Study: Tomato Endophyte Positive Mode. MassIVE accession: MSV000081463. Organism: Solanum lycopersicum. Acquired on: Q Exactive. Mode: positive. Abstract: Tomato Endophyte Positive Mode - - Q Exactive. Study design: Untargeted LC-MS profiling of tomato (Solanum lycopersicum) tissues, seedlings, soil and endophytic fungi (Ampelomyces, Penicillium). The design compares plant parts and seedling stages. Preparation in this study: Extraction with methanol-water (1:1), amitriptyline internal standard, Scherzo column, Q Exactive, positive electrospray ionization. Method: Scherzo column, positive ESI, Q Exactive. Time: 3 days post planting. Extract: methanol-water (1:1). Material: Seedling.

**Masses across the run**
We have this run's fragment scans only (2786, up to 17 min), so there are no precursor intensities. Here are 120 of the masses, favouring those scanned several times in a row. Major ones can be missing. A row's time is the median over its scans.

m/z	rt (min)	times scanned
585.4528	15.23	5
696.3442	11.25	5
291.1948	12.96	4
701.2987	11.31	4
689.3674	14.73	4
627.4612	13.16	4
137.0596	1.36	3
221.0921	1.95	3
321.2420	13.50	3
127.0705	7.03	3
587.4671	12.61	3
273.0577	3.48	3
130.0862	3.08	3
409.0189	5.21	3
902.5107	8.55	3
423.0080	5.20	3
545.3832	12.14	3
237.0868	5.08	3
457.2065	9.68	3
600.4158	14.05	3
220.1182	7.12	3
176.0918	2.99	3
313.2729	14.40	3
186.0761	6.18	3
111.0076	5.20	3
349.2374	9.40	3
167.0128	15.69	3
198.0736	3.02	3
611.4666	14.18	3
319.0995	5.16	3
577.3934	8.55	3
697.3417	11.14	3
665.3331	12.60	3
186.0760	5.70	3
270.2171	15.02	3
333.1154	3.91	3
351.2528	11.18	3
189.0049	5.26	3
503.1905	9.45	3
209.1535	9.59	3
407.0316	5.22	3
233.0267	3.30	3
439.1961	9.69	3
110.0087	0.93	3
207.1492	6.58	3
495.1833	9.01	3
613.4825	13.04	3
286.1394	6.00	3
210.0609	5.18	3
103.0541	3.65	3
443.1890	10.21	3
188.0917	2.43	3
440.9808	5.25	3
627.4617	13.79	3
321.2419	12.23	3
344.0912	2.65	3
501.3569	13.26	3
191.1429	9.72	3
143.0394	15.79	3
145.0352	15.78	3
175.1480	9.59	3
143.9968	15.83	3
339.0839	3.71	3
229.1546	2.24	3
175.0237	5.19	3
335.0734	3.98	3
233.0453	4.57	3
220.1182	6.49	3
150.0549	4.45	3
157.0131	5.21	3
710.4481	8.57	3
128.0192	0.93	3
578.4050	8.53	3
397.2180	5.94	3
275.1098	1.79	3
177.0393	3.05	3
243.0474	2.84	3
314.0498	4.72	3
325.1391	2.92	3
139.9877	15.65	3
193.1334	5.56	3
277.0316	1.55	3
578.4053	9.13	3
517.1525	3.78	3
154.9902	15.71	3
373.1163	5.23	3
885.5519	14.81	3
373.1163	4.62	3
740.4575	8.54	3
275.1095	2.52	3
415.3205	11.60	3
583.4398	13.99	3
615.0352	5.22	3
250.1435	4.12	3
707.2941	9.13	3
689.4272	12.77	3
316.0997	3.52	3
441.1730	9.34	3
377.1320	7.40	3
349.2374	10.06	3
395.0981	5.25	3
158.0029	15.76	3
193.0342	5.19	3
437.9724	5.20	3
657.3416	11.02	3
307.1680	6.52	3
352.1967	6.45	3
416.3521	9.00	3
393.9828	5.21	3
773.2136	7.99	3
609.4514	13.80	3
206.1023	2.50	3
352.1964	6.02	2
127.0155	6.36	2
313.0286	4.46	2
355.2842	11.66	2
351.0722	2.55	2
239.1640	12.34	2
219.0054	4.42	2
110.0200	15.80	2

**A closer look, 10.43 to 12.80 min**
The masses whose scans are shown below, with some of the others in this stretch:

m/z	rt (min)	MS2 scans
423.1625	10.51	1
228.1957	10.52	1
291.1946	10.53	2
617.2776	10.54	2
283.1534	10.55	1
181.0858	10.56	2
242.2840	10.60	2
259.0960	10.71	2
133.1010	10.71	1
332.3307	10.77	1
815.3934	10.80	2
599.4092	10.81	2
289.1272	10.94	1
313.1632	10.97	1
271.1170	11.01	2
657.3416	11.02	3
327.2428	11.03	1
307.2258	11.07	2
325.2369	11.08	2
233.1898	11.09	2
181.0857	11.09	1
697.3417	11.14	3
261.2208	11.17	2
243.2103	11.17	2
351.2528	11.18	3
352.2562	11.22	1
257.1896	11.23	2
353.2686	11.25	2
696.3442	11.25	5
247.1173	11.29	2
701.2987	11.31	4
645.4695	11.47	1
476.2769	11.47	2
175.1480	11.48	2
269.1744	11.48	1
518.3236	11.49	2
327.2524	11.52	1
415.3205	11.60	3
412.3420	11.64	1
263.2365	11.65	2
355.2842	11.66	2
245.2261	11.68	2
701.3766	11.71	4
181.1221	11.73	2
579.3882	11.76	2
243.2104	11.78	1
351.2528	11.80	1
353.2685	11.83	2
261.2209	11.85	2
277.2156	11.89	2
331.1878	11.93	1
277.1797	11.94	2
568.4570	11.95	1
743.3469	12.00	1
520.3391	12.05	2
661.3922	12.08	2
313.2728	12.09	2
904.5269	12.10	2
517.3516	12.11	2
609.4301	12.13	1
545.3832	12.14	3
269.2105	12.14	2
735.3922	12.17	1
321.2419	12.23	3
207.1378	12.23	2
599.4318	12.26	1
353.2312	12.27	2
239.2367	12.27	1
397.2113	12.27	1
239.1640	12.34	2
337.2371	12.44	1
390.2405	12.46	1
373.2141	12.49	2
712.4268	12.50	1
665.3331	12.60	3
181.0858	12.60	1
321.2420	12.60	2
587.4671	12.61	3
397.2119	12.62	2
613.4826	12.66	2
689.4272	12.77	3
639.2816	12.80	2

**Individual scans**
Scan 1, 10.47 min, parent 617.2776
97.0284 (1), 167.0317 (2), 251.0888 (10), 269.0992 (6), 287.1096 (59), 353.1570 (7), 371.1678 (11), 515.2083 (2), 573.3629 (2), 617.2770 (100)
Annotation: Tentatively CC(C)CC(=O)OC1C(CO)OC(OC2(CO)OC(CO)C(O)C2O)C(OC(=O)CC(C)C)C1OC(=O)CC(C)C or a related isomer (C27H46O14, [M+Na]+). Estimated probability 0.50. Class: Saccharolipids.
Peak assignments: 251.0888 = C11H16NaO5+; 269.0992 = C11H18NaO6+; 287.1096 = C11H20NaO7+; 353.1570 = C16H26NaO7+; 371.1678 = C16H28NaO8+; 617.2770 = C27H46NaO14+ (precursor)

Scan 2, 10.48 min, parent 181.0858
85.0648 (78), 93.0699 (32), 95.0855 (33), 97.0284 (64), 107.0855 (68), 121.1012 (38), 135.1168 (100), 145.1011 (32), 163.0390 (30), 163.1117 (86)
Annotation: The ion is C10H13O3+. Estimated probability 0.99.
Peak assignments: 85.0648 = C5H9O+ (loss of C5H4O2); 93.0699 = C7H9+ (loss of C3H4O3); 95.0855 = C7H11+ (loss of C3H2O3); 97.0284 = C5H5O2+ (loss of C5H8O); 107.0855 = C8H11+ (loss of C2H2O3)

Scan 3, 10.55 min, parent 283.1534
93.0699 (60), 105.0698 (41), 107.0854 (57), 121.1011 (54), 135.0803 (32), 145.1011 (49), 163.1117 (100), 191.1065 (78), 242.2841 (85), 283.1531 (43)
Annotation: C15H23O5+; most likely C15H22O5 as [M+H]+. No structure assigned. Estimated probability 0.74.
Peak assignments: 93.0699 = C7H9+; 105.0698 = C8H9+; 107.0854 = C8H11+; 121.1011 = C9H13+; 135.0803 = C9H11O+; 145.1011 = C11H13+; 163.1117 = C11H15O+; 191.1065 = C12H15O2+ (loss of C3H8O3); 283.1531 = C15H23O5+ (precursor)

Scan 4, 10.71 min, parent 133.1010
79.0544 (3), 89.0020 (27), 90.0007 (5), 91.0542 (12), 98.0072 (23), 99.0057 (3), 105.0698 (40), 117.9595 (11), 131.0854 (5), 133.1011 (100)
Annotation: The ion is C10H13+.

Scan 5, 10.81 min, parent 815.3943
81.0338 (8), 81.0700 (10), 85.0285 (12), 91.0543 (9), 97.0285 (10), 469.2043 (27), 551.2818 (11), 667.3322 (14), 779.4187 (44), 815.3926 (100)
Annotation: Mass differences fit HCl to 779.4187. Fragments with one fitting formula: 97.0285 C5H5O2+, 91.0543 C7H7+, 85.0285 C4H5O2+, 81.0700 C6H9+, 81.0338 C5H5O+. Commonly read as 91.0543 (benzyl or tropylium), though other structures fit.

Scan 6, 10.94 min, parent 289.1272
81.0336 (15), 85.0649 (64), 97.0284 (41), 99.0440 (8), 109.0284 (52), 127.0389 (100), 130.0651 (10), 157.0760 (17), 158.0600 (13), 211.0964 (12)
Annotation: C13H21O7+; most likely C13H20O7 as [M+H]+. No structure assigned. Estimated probability 0.73.
Peak assignments: 81.0336 = C5H5O+; 85.0649 = C5H9O+; 97.0284 = C5H5O2+; 99.0440 = C5H7O2+; 109.0284 = C6H5O2+; 127.0389 = C6H7O3+; 211.0964 = C11H15O4+ (loss of C2H6O3)

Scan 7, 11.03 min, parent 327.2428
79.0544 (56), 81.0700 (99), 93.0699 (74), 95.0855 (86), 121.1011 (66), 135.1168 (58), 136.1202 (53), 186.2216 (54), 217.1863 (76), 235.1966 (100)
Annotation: Fragments with one fitting formula: 135.1168 C10H15+, 121.1011 C9H13+, 95.0855 C7H11+, 93.0699 C7H9+, 81.0700 C6H9+, 79.0544 C6H7+.

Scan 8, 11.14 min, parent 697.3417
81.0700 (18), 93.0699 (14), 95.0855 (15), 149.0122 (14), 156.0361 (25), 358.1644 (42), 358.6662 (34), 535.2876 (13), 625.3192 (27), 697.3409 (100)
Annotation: Mass differences fit C6H10O5 to 535.2876. Fragments with one fitting formula: 95.0855 C7H11+, 93.0699 C7H9+, 81.0700 C6H9+.

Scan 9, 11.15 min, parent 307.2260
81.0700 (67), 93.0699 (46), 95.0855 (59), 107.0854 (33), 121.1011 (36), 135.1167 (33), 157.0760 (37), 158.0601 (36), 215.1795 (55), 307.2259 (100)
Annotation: Tentatively the lipid MG 16:3 (C19H32O4, [M+H-H2O]+). Estimated probability 0.57.
Peak assignments: 81.0700 = C6H9+; 93.0699 = C7H9+; 95.0855 = C7H11+; 107.0854 = C8H11+; 121.1011 = C9H13+; 135.1167 = C10H15+; 215.1795 = C16H23+ (loss of C3H8O3); 307.2259 = C19H31O3+ (precursor)

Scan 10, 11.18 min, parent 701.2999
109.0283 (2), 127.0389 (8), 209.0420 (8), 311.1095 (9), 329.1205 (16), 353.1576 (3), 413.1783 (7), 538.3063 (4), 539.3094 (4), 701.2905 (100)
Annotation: Fragments with one fitting formula: 127.0389 C6H7O3+, 109.0283 C6H5O2+.

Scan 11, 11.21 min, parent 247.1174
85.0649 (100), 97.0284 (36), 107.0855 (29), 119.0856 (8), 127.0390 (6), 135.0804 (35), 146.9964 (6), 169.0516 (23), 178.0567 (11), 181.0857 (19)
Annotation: Formula candidates: C11H19O6+ 0.47. Mass differences fit C6H10O5 to 85.0649. Fragments with one fitting formula: 127.0390 C6H7O3+, 107.0855 C8H11+, 97.0284 C5H5O2+, 85.0649 C5H9O+.

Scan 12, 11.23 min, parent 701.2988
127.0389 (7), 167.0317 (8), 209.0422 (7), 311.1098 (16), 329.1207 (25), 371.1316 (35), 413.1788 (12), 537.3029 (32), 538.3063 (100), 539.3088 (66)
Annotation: Ion formula probably C31H50NaO16+. This scan alone may not settle the call.

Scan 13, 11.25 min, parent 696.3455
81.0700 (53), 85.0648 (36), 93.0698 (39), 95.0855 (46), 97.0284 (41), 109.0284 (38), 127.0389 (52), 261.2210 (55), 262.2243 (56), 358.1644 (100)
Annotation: The ion is C31H54NO16+. This scan alone may not settle the call. Estimated probability 0.96.
Peak assignments: 81.0700 = C6H9+; 85.0648 = C5H9O+; 93.0698 = C7H9+; 95.0855 = C7H11+; 97.0284 = C5H5O2+; 109.0284 = C6H5O2+; 127.0389 = C6H7O3+; 261.2210 = C18H29O+; 358.1644 = C20H24NO5+

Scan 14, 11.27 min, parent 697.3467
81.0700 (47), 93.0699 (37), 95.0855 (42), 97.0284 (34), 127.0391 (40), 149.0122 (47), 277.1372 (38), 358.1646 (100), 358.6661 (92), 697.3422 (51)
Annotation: The ion is C31H54NO16+. What was isolated is the M+1 isotope of that ion. Estimated probability 0.92.

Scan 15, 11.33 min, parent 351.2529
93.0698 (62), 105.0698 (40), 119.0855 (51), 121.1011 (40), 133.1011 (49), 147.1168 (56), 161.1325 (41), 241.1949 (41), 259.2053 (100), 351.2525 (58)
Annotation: C21H35O4+; most likely C21H34O4 as [M+H]+. No structure assigned. Estimated probability 0.93.
Peak assignments: 93.0698 = C7H9+; 105.0698 = C8H9+; 119.0855 = C9H11+; 121.1011 = C9H13+; 133.1011 = C10H13+; 147.1168 = C11H15+; 161.1325 = C12H17+; 241.1949 = C18H25+; 259.2053 = C18H27O+ (loss of C3H8O3); 351.2525 = C21H35O4+ (precursor)

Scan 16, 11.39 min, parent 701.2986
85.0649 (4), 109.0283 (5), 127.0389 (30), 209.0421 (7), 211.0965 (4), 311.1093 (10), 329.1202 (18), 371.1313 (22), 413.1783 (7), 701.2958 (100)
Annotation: C31H50NaO16+; most likely C31H50O16 as [M+Na]+. No structure assigned. Estimated probability 0.88.
Peak assignments: 85.0649 = C5H9O+; 109.0283 = C6H5O2+; 127.0389 = C6H7O3+; 209.0421 = C8H10NaO5+; 211.0965 = C11H15O4+; 311.1093 = C13H20NaO7+; 329.1202 = C13H22NaO8+; 371.1313 = C15H24NaO9+; 413.1783 = C18H30NaO9+; 701.2958 = C31H50NaO16+ (precursor)

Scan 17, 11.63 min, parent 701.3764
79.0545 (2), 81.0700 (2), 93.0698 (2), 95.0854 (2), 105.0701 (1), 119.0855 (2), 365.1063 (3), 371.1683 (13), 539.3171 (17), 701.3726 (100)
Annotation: Fragments with one fitting formula: 119.0855 C9H11+, 105.0701 C8H9+, 95.0854 C7H11+, 93.0698 C7H9+, 81.0700 C6H9+, 79.0545 C6H7+.

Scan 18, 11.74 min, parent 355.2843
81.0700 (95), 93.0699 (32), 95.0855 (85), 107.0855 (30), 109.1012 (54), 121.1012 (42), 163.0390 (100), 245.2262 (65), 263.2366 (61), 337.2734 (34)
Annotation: The ion is C21H39O4+. Estimated probability 1.00.
Peak assignments: 81.0700 = C6H9+; 93.0699 = C7H9+; 95.0855 = C7H11+; 107.0855 = C8H11+; 109.1012 = C8H13+; 121.1012 = C9H13+; 245.2262 = C18H29+; 263.2366 = C18H31O+ (loss of C3H8O3); 337.2734 = C21H37O3+ (loss of H2O)

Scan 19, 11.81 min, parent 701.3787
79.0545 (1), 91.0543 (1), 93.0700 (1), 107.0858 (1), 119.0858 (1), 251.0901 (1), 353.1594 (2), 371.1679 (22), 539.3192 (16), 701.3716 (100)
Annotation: Formula candidates: C41H53N2O8+ 0.15. Fragments with one fitting formula: 119.0858 C9H11+, 107.0858 C8H11+, 91.0543 C7H7+, 79.0545 C6H7+.

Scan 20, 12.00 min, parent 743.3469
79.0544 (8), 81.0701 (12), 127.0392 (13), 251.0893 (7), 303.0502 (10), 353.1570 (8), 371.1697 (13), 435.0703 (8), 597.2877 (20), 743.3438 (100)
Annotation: Mass differences fit C6H10O4 to 597.2877. Fragments with one fitting formula: 127.0392 C6H7O3+, 81.0701 C6H9+, 79.0544 C6H7+.

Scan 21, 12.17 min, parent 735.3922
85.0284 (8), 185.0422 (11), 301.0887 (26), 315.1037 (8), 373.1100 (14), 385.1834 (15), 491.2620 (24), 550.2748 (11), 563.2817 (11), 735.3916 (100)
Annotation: C37H60NaO13+; most likely C37H60O13 as [M+Na]+. No structure assigned. Estimated probability 0.76.
Peak assignments: 85.0284 = C4H5O2+; 185.0422 = C6H10NaO5+; 301.0887 = C11H18NaO8+; 315.1037 = C12H20NaO8+; 373.1100 = C14H22NaO10+; 385.1834 = C17H30NaO8+; 563.2817 = C28H44NaO10+; 735.3916 = C37H60NaO13+ (precursor)

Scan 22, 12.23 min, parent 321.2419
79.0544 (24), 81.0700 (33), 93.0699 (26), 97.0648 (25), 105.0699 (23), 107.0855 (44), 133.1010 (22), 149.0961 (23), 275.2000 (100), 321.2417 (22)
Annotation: Tentatively the lipid FA 18:4;O ethyl ester (C20H32O3, [M+H]+). Estimated probability 0.69.
Peak assignments: 79.0544 = C6H7+; 81.0700 = C6H9+; 93.0699 = C7H9+; 97.0648 = C6H9O+; 105.0699 = C8H9+; 107.0855 = C8H11+; 133.1010 = C10H13+; 149.0961 = C10H13O+; 275.2000 = C18H27O2+ (loss of C2H6O); 321.2417 = C20H33O3+ (precursor)

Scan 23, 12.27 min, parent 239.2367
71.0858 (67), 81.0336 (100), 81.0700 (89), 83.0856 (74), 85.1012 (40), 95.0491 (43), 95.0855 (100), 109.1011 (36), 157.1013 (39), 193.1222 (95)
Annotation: Ion formula probably C16H31O+.

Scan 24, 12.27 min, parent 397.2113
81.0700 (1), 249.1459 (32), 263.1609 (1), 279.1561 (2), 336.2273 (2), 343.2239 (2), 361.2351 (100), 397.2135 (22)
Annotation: C20H35ClNaO4+; most likely C20H35ClO4 as [M+Na]+. No structure assigned. Estimated probability 0.81.
Peak assignments: 249.1459 = C13H22NaO3+; 361.2351 = C20H34NaO4+ (loss of HCl); 397.2135 = C20H35ClNaO4+ (precursor)

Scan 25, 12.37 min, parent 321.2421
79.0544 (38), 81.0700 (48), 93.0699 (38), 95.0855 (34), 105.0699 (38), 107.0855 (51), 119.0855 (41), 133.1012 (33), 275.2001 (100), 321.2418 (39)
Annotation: Tentatively the lipid FA 18:4;O ethyl ester (C20H32O3, [M+H]+). Estimated probability 0.69.
Peak assignments: 79.0544 = C6H7+; 81.0700 = C6H9+; 93.0699 = C7H9+; 95.0855 = C7H11+; 105.0699 = C8H9+; 107.0855 = C8H11+; 119.0855 = C9H11+; 133.1012 = C10H13+; 275.2001 = C18H27O2+ (loss of C2H6O); 321.2418 = C20H33O3+ (precursor)

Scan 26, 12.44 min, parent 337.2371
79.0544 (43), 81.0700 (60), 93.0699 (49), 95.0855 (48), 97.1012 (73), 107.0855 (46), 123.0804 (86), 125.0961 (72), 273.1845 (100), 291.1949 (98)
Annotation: Tentatively the lipid FA 18:4;O2 ethyl ester (C20H32O4, [M+H]+). Estimated probability 0.61.
Peak assignments: 79.0544 = C6H7+; 81.0700 = C6H9+; 93.0699 = C7H9+; 95.0855 = C7H11+; 97.1012 = C7H13+; 107.0855 = C8H11+; 123.0804 = C8H11O+; 125.0961 = C8H13O+; 273.1845 = C18H25O2+; 291.1949 = C18H27O3+ (loss of C2H6O)

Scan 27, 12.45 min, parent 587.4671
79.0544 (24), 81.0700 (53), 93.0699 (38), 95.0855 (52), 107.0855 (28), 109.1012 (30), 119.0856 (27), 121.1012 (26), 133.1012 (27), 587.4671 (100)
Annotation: C37H63O5+; most likely C37H62O5 as [M+H]+. No structure assigned. Estimated probability 0.88. Class: Glycerolipids.
Peak assignments: 79.0544 = C6H7+; 81.0700 = C6H9+; 93.0699 = C7H9+; 95.0855 = C7H11+; 107.0855 = C8H11+; 109.1012 = C8H13+; 119.0856 = C9H11+; 121.1012 = C9H13+; 133.1012 = C10H13+; 587.4671 = C37H63O5+ (precursor)

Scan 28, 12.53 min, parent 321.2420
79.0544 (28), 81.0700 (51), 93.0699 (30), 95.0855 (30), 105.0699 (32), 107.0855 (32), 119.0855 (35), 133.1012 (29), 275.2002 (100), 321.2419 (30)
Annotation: Tentatively the lipid FA 18:4;O ethyl ester (C20H32O3, [M+H]+). Estimated probability 0.69.
Peak assignments: 79.0544 = C6H7+; 81.0700 = C6H9+; 93.0699 = C7H9+; 95.0855 = C7H11+; 105.0699 = C8H9+; 107.0855 = C8H11+; 119.0855 = C9H11+; 133.1012 = C10H13+; 275.2002 = C18H27O2+ (loss of C2H6O); 321.2419 = C20H33O3+ (precursor)

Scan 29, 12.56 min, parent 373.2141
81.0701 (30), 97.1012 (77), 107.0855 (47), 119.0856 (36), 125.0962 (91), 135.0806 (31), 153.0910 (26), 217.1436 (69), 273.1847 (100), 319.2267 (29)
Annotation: Formula candidates: C19H34O5P+ 0.25; C18H33N2O4S+ 0.11. Fragments with one fitting formula: 135.0806 C9H11O+, 125.0962 C8H13O+, 119.0856 C9H11+, 107.0855 C8H11+, 97.1012 C7H13+, 81.0701 C6H9+.

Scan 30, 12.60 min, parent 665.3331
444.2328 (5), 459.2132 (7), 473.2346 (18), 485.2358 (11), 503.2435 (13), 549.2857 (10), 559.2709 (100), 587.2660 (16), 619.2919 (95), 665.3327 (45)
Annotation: C39H45N4O6+; most likely C39H44N4O6 as [M+H]+. No structure assigned. Estimated probability 0.86. Class: Tetrapyrroles and derivatives.
Peak assignments: 444.2328 = C32H30NO+; 473.2346 = C31H29N4O+; 485.2358 = C34H31NO2+•; 549.2857 = C34H37N4O3+; 559.2709 = C35H35N4O3+; 587.2660 = C36H35N4O4+; 619.2919 = C37H39N4O5+ (loss of C2H6O); 665.3327 = C39H45N4O6+ (precursor)

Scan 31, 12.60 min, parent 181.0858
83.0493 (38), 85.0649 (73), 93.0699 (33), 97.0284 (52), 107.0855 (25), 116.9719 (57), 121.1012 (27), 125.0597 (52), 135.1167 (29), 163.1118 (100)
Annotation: The ion is C10H13O3+. Estimated probability 0.99.
Peak assignments: 83.0493 = C5H7O+ (loss of C5H6O2); 85.0649 = C5H9O+ (loss of C5H4O2); 93.0699 = C7H9+ (loss of C3H4O3); 97.0284 = C5H5O2+ (loss of C5H8O); 107.0855 = C8H11+ (loss of C2H2O3); 125.0597 = C7H9O2+ (loss of C3H4O)

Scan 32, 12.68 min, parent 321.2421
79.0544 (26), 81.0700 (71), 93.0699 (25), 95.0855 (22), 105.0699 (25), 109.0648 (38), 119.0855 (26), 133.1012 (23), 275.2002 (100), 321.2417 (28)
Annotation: Tentatively the lipid FA 18:4;O ethyl ester (C20H32O3, [M+H]+). Estimated probability 0.69.
Peak assignments: 79.0544 = C6H7+; 81.0700 = C6H9+; 93.0699 = C7H9+; 95.0855 = C7H11+; 105.0699 = C8H9+; 109.0648 = C7H9O+; 119.0855 = C9H11+; 133.1012 = C10H13+; 275.2002 = C18H27O2+ (loss of C2H6O); 321.2417 = C20H33O3+ (precursor)

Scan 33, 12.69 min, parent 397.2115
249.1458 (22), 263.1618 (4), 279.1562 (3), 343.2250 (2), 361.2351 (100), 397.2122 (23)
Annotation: C20H35ClNaO4+; most likely C20H35ClO4 as [M+Na]+. No structure assigned. Estimated probability 0.81.
Peak assignments: 249.1458 = C13H22NaO3+; 361.2351 = C20H34NaO4+ (loss of HCl); 397.2122 = C20H35ClNaO4+ (precursor)

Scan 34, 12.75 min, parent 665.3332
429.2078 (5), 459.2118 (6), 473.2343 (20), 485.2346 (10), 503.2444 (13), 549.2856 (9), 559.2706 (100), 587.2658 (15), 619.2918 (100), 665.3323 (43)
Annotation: C39H45N4O6+; most likely C39H44N4O6 as [M+H]+. No structure assigned. Estimated probability 0.85.
Peak assignments: 429.2078 = C29H25N4+; 459.2118 = C36H27+; 473.2343 = C31H29N4O+; 485.2346 = C32H29N4O+; 549.2856 = C34H37N4O3+; 559.2706 = C35H35N4O3+; 587.2658 = C36H35N4O4+; 619.2918 = C37H39N4O5+ (loss of C2H6O); 665.3323 = C39H45N4O6+ (precursor)

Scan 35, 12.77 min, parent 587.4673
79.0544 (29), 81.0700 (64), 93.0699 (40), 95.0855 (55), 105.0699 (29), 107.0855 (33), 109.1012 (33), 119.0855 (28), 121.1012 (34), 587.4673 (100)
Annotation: C37H63O5+; most likely C37H62O5 as [M+H]+. No structure assigned. Estimated probability 0.88. Class: Glycerolipids.
Peak assignments: 79.0544 = C6H7+; 81.0700 = C6H9+; 93.0699 = C7H9+; 95.0855 = C7H11+; 105.0699 = C8H9+; 107.0855 = C8H11+; 109.1012 = C8H13+; 119.0855 = C9H11+; 121.1012 = C9H13+; 587.4673 = C37H63O5+ (precursor)

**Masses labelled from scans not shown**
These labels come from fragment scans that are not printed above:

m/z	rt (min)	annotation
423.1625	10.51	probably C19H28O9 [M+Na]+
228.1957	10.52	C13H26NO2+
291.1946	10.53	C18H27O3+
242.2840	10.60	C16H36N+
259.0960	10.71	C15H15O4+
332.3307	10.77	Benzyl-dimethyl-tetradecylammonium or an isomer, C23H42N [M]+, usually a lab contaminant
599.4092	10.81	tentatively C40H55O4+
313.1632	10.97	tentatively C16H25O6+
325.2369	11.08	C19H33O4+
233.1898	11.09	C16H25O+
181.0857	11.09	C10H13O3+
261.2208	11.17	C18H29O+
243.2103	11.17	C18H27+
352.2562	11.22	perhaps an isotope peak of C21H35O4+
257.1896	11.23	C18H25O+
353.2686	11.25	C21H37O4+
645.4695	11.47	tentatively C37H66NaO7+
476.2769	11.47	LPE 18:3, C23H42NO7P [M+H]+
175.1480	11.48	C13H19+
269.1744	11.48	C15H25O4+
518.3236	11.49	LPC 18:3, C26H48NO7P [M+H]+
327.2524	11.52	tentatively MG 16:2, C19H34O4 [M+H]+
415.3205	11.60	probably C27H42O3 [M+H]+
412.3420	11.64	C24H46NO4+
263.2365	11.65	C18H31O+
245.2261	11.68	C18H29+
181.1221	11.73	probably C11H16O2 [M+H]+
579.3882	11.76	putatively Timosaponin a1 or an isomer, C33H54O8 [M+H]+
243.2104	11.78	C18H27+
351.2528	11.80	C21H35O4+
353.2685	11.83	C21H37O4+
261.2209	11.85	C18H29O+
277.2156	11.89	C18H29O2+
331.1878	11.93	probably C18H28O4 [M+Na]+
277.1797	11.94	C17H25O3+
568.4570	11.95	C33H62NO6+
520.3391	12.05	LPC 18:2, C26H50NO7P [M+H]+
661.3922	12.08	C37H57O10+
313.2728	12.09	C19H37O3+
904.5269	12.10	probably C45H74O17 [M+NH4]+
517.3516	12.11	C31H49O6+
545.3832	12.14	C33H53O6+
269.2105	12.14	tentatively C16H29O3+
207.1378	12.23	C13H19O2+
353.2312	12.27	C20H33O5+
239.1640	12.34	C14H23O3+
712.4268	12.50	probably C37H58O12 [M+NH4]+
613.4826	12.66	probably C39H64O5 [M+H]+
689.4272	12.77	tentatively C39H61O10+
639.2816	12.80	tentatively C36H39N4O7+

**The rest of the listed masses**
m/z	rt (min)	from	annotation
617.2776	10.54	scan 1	tentatively CC(C)CC(=O)OC1C(CO)OC(OC2(CO)OC(CO)C(O)C2O)C(OC(=O)CC(C)C)C1OC(=O)CC(C)C or an isomer, C27H46O14 [M+Na]+
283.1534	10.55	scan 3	probably C15H22O5 [M+H]+
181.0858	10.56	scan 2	C10H13O3+
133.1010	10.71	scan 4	probably C10H13+
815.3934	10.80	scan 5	unknown
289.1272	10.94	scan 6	probably C13H20O7 [M+H]+
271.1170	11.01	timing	probably [M+H-H2O]+ of the molecule that gives 289.1272 (C13H20O7)
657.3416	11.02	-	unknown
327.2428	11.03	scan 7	unknown
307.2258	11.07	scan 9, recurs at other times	tentatively MG 16:3, C19H32O4 [M+H-H2O]+ (perhaps background, or a peak's tail)
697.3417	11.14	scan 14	perhaps an isotope peak of C31H54NO16+
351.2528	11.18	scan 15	probably C21H34O4 [M+H]+
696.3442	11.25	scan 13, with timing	probably [M+NH4]+ of the molecule that gives 701.2987 (C31H50O16)
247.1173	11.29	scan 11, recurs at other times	unknown (perhaps background, or a peak's tail)
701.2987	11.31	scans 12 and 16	probably C31H50O16 [M+Na]+
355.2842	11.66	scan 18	C21H39O4+
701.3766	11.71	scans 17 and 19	unknown
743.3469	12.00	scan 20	unknown
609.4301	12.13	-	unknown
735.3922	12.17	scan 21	probably C37H60O13 [M+Na]+
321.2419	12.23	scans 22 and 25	tentatively FA 18:4;O ethyl ester, C20H32O3 [M+H]+
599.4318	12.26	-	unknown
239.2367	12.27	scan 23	tentatively C16H31O+
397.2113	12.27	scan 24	probably C20H35ClO4 [M+Na]+
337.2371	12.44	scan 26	tentatively FA 18:4;O2 ethyl ester, C20H32O4 [M+H]+
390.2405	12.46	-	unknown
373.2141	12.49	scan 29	unknown
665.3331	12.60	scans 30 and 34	probably C39H44N4O6 [M+H]+
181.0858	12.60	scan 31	C10H13O3+
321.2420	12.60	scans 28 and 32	tentatively FA 18:4;O ethyl ester, C20H32O3 [M+H]+
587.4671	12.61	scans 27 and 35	probably C37H62O5 [M+H]+
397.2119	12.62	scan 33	probably C20H35ClO4 [M+Na]+

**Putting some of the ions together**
- At 10.94 min, 2 masses probably come from one molecule, C13H20O7: 289.1272 [M+H]+ and 271.1170 [M+H-H2O]+.
- At 11.31 min, 2 masses probably come from one molecule, C31H50O16: 701.2987 [M+Na]+ and 696.3442 [M+NH4]+.